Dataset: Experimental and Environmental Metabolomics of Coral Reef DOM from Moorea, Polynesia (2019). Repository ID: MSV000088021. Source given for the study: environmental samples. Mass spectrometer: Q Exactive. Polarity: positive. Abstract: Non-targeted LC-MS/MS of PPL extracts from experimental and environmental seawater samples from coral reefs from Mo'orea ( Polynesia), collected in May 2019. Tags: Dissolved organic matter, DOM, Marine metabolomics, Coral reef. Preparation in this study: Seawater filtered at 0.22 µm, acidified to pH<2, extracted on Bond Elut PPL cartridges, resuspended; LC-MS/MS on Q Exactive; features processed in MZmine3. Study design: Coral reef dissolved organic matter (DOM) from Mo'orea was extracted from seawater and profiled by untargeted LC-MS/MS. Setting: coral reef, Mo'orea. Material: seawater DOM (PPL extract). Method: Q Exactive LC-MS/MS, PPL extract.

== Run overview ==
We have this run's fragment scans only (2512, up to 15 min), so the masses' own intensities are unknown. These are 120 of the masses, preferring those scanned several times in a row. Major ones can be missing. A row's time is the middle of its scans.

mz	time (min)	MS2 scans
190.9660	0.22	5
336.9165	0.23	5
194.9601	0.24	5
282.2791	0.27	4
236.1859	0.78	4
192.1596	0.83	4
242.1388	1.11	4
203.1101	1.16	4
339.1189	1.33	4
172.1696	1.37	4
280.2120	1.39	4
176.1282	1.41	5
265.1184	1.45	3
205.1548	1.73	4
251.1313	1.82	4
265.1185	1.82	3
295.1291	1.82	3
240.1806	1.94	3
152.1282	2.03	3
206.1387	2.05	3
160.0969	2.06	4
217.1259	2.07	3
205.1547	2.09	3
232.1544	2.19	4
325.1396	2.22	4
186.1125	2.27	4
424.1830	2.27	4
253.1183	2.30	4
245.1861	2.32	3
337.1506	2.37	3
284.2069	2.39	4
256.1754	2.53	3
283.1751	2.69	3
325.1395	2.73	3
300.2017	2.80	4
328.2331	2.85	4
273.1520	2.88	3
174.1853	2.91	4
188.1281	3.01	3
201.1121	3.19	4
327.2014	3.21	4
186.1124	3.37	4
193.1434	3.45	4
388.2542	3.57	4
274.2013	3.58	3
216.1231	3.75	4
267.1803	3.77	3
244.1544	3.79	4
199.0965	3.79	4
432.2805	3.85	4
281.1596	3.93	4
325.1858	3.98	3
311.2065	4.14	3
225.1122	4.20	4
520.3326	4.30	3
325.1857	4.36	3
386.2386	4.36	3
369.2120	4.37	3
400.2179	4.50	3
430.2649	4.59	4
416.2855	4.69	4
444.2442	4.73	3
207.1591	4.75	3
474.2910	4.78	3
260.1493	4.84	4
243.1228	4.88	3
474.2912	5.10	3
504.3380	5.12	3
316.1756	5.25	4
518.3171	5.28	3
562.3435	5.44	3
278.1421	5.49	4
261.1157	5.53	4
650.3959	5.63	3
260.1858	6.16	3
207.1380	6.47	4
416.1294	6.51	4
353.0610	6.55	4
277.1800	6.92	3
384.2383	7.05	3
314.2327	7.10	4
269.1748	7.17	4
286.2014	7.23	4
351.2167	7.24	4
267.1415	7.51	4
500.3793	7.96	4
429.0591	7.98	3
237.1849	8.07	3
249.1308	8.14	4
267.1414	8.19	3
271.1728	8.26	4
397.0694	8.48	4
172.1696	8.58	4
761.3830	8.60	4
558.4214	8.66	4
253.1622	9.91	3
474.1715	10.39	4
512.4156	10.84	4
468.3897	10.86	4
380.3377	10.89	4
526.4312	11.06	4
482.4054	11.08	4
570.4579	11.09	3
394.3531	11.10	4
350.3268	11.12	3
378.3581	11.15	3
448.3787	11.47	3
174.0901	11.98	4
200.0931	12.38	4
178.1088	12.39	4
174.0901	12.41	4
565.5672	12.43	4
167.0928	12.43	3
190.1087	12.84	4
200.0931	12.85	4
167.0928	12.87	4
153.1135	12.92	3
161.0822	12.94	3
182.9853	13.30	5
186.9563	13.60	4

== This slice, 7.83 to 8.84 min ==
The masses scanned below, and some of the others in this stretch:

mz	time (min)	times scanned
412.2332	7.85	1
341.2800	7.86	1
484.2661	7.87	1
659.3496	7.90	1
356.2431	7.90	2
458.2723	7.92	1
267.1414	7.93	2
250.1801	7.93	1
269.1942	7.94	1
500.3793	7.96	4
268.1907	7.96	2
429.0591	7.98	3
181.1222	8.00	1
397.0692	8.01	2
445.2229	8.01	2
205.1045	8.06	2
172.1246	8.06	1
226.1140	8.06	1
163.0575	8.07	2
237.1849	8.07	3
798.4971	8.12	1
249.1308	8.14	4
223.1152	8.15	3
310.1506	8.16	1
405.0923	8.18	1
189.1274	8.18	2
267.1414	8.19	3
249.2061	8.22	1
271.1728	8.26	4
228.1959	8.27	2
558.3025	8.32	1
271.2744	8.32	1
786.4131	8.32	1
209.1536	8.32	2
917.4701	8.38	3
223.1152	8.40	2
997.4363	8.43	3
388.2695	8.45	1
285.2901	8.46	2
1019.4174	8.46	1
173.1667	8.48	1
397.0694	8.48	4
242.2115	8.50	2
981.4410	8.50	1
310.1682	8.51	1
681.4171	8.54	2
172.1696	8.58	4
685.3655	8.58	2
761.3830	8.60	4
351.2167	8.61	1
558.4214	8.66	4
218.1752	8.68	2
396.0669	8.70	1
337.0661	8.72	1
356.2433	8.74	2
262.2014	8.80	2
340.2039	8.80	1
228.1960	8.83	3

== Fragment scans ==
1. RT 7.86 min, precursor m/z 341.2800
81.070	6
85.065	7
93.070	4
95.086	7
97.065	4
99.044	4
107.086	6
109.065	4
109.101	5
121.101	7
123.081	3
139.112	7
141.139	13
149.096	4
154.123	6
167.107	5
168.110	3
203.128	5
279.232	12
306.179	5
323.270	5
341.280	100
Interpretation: Precursor loses H2O to 323.270. Candidate ion formulas, none certain: C19H37N2O3+, score 0.95. The first would be C19H36N2O3 as [M+H]+. If C19H37N2O3+: assigned product ions: 323.270 C19H35N2O2+, 279.232 C18H31O2+, 167.107 C10H15O2+, 154.123 C9H16NO+, 149.096 C10H13O+, 141.139 C8H17N2+, 139.112 C9H15O+, 123.081 C8H11O+, 121.101 C9H13+, 109.101 C8H13+, 109.065 C7H9O+, 107.086 C8H11+, 99.044 C5H7O2+, 97.065 C6H9O+, 95.086 C7H11+, 93.070 C7H9+, 85.065 C5H9O+, 81.070 C6H9+. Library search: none.

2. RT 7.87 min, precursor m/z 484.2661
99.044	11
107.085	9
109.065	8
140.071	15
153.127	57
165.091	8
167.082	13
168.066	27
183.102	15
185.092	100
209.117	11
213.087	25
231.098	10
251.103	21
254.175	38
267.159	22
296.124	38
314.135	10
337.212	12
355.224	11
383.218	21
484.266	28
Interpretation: Precursor loses C5H7NO3 to 355.224. By mass alone: 168.066 C8H10NO3+, 167.082 C8H11N2O2+, 153.127 C10H17O+, 140.071 C7H10NO2+, 109.065 C7H9O+, 107.085 C8H11+, 99.044 C5H7O2+. Candidate ion formulas, none certain: C23H38N3O8+, score 0.12. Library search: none.

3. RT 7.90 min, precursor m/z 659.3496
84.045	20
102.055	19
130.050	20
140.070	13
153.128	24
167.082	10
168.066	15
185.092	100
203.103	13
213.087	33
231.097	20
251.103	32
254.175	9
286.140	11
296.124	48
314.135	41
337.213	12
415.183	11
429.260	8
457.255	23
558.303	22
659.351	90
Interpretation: By mass alone: 168.066 C8H10NO3+, 167.082 C8H11N2O2+, 153.128 C10H17O+, 140.070 C7H10NO2+, 130.050 C5H8NO3+, 102.055 C4H8NO2+, 84.045 C4H6NO+. Possible markers: 84.045 (glutamate or glutamine fragment). No formula scored well. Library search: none.

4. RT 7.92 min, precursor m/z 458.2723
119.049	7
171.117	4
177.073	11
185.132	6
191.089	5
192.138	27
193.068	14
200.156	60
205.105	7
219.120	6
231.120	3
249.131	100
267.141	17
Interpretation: Ion formula probably C27H40NO3S+. Confidence 0.73.
Assigned peaks:
- 119.049 C8H7O+
- 171.117 C13H15+
- 177.073 C11H13S+
- 185.132 C14H17+
- 191.089 C12H15S+
- 192.138 C12H18NO+
- 193.068 C11H13OS+
- 200.156 C15H20+•
- 205.105 C13H17S+
- 219.120 C14H19S+
- 249.131 C15H21OS+
- 267.141 C15H23O2S+

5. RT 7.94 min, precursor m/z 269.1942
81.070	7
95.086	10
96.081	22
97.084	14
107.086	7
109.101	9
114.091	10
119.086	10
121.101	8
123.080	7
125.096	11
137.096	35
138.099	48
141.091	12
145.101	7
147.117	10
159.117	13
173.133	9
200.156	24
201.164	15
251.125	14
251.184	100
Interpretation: Ion formula probably C15H26NO3+. The selected precursor is its M+1 isotope peak.

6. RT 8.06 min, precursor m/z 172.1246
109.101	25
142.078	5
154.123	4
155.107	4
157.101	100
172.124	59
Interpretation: By mass alone: 157.101 C12H13+. No formula scored well. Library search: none.

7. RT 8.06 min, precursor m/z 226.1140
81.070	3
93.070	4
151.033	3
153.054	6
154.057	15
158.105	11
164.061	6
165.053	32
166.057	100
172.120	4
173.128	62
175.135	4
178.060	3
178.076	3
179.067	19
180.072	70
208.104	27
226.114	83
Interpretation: Precursor loses H2O to 208.104, C2H6O to 180.072. By mass alone: 173.128 C8H17N2O2+. No formula scored well. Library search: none.

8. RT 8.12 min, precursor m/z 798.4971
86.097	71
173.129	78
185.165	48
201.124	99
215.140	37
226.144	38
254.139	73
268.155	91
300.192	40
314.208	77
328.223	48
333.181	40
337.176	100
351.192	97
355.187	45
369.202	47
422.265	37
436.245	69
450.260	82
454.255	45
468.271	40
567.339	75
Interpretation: By mass alone: 173.129 C8H17N2O2+, 86.097 C5H12N+. Possible markers: 86.097 (leucine or isoleucine immonium). No formula scored well. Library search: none.

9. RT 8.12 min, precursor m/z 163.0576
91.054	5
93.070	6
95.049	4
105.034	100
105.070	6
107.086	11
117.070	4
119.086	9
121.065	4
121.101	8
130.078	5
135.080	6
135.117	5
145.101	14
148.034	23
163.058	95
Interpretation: By mass alone: 105.070 C8H9+. No formula scored well. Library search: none.

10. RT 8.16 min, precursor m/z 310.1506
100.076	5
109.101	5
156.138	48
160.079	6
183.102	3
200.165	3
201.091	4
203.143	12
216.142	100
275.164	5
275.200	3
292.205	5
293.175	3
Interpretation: By mass alone: 100.076 C5H10NO+. No formula scored well. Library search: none.

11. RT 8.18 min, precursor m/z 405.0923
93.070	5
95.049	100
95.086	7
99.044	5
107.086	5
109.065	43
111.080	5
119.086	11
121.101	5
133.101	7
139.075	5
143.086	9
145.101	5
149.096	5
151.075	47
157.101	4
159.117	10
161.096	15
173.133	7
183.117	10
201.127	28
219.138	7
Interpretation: By mass alone: 173.133 C13H17+, 159.117 C12H15+, 151.075 C9H11O2+, 149.096 C10H13O+, 143.086 C11H11+, 139.075 C8H11O2+, 133.101 C10H13+, 119.086 C9H11+, 109.065 C7H9O+, 107.086 C8H11+, 95.086 C7H11+, 95.049 C6H7O+, 93.070 C7H9+. No formula scored well. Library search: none.

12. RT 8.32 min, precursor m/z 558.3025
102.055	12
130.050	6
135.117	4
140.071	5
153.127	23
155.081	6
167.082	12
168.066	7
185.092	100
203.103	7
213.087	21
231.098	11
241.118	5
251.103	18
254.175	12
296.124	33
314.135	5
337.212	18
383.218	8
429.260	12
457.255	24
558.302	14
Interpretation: Ion formula probably C26H44N3O10+. Confidence 0.66.
Assigned peaks:
- 102.055 C4H8NO2+
- 130.050 C5H8NO3+
- 135.117 C10H15+
- 140.071 C7H10NO2+
- 153.127 C10H17O+
- 155.081 C7H11N2O2+
- 167.082 C8H11N2O2+
- 168.066 C8H10NO3+
- 185.092 C8H13N2O3+
- 203.103 C8H15N2O4+
- 213.087 C9H13N2O4+
- 231.098 C9H15N2O5+
- 241.118 C11H17N2O4+
- 251.103 C12H15N2O4+
- 254.175 C14H24NO3+
- 296.124 C13H18N3O5+
- 314.135 C13H20N3O6+
- 337.212 C18H29N2O4+
- 383.218 C19H31N2O6+
- 429.260 C21H37N2O7+
- 457.255 C22H37N2O8+
- 558.302 C26H44N3O10+ precursor

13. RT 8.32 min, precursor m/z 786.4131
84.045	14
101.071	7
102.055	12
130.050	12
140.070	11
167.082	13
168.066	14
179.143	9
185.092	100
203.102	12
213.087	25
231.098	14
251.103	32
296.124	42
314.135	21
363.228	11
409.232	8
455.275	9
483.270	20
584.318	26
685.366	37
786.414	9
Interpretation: By mass alone: 168.066 C8H10NO3+, 167.082 C8H11N2O2+, 140.070 C7H10NO2+, 130.050 C5H8NO3+, 102.055 C4H8NO2+, 101.071 C4H9N2O+, 84.045 C4H6NO+. No formula scored well. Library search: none.

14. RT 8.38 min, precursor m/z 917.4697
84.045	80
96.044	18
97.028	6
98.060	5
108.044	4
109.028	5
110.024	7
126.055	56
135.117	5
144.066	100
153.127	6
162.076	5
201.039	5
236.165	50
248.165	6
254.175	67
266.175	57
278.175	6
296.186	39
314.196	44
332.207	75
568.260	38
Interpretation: By mass alone: 153.127 C10H17O+, 144.066 C6H10NO3+, 135.117 C10H15+, 126.055 C6H8NO2+, 110.024 C5H4NO2+, 97.028 C5H5O2+, 96.044 C5H6NO+, 84.045 C4H6NO+. Possible markers: 84.045 (glutamate or glutamine fragment). No formula scored well. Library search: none.

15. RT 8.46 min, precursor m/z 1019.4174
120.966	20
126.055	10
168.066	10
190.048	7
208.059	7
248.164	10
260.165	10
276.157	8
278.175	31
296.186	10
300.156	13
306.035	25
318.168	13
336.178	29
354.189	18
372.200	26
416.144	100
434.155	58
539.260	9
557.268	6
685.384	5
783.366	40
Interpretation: By mass alone: 168.066 C8H10NO3+, 126.055 C6H8NO2+. No formula scored well. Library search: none.

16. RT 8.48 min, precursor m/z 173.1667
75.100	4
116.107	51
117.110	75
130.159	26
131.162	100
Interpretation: By mass alone: 130.159 C8H20N+, 116.107 C6H14NO+. No formula scored well. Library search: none.

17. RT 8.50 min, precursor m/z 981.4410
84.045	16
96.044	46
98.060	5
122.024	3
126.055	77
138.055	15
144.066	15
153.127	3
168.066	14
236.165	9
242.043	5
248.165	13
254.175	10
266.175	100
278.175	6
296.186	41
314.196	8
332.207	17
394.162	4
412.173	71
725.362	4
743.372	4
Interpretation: By mass alone: 168.066 C8H10NO3+, 144.066 C6H10NO3+, 138.055 C7H8NO2+, 126.055 C6H8NO2+, 98.060 C5H8NO+, 96.044 C5H6NO+, 84.045 C4H6NO+. Possible markers: 84.045 (glutamate or glutamine fragment). No formula scored well. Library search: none.

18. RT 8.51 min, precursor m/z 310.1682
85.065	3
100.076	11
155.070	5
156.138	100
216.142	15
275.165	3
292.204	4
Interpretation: Candidate ion formulas, none certain: C13H28NO5S+, score 0.69; C16H25ClN3O+, score 0.08. The first would be C13H27NO5S as [M+H]+. If C13H28NO5S+: assigned product ions: 216.142 C11H22NOS+, 156.138 C9H18NO+, 155.070 C8H11O3+, 100.076 C5H10NO+. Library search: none.

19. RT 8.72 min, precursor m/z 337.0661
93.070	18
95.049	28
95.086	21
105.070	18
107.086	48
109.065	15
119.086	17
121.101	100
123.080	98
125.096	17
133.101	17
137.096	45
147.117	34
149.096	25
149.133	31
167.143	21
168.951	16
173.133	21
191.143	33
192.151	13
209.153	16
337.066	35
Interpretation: By mass alone: 133.101 C10H13+, 125.096 C8H13O+, 123.080 C8H11O+, 121.101 C9H13+, 119.086 C9H11+, 109.065 C7H9O+, 107.086 C8H11+, 105.070 C8H9+, 95.086 C7H11+, 95.049 C6H7O+, 93.070 C7H9+. Candidate ion formulas, none certain: C14H18BrN4O+, score 0.08. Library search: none.

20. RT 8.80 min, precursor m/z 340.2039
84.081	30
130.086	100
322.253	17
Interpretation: Ion formula probably C19H31ClNO2+. Confidence 0.65.
Possible structures for C19H30ClNO2 [M+H]+ (probability):
- Makalika ester, C=C(CC=CC=CCl)CC(OC(=O)C1CCCN1C)C(C)(C)C: 0.43
- something else: 0.57
Assigned peaks:
- 84.081 C5H10N+
- 130.086 C6H12NO2+

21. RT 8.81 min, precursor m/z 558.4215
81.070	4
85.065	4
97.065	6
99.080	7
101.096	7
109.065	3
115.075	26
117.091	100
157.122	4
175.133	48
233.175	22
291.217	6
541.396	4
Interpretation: [M+NH4]+ of C27H56O10, probably PPG (9), CC(O)COC(C)COC(C)COC(C)COC(C)COC(C)COC(C)COC(C)COC(C)CO. Confidence 0.81.
Possible structures for C27H56O10 [M+NH4]+ (probability):
- PPG (9), CC(O)COC(C)COC(C)COC(C)COC(C)COC(C)COC(C)COC(C)COC(C)CO: 0.81
- something else: 0.19
Assigned peaks:
- 85.065 C5H9O+
- 97.065 C6H9O+
- 99.080 C6H11O+
- 101.096 C6H13O+
- 115.075 C6H11O2+
- 117.091 C6H13O2+
- 175.133 C9H19O3+
- 233.175 C12H25O4+
- 291.217 C15H31O5+

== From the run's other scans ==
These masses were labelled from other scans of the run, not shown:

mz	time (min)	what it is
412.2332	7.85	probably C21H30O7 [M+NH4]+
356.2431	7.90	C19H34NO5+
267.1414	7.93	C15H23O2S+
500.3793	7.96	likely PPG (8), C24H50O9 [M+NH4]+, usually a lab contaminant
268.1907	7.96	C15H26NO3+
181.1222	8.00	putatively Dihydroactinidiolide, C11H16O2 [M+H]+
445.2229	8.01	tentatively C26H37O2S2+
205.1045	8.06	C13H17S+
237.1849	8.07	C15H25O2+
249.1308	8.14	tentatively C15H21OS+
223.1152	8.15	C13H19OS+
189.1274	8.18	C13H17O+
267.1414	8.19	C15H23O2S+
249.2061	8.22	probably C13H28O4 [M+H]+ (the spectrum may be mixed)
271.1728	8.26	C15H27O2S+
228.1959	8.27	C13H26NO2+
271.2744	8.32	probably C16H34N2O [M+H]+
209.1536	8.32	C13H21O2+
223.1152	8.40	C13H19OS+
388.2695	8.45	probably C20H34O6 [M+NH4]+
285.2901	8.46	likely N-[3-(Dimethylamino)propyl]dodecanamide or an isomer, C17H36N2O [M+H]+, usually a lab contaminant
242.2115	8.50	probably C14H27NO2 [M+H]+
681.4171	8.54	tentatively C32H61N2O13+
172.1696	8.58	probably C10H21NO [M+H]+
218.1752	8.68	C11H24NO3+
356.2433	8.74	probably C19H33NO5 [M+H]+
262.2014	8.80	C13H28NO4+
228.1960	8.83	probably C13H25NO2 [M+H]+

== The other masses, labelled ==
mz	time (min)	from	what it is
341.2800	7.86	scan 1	not assigned
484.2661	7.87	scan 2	not assigned
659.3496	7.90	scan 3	not assigned
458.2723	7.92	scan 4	tentatively C27H40NO3S+
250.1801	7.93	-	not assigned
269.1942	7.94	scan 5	perhaps an isotope peak of C15H26NO3+
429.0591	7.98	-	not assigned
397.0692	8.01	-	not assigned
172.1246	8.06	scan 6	not assigned
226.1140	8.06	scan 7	not assigned
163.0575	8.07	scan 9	not assigned
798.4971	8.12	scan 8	not assigned
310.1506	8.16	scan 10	not assigned
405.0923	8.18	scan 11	not assigned
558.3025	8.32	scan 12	tentatively C26H44N3O10+
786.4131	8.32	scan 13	not assigned
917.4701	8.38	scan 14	not assigned
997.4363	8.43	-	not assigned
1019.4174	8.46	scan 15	not assigned
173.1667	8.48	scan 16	not assigned
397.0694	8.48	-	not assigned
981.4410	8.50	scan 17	not assigned
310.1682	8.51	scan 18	not assigned
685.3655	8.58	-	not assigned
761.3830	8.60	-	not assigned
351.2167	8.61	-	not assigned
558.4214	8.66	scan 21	likely PPG (9), C27H56O10 [M+NH4]+, usually a lab contaminant
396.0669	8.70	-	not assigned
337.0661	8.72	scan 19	not assigned
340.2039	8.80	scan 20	tentatively C19H31ClNO2+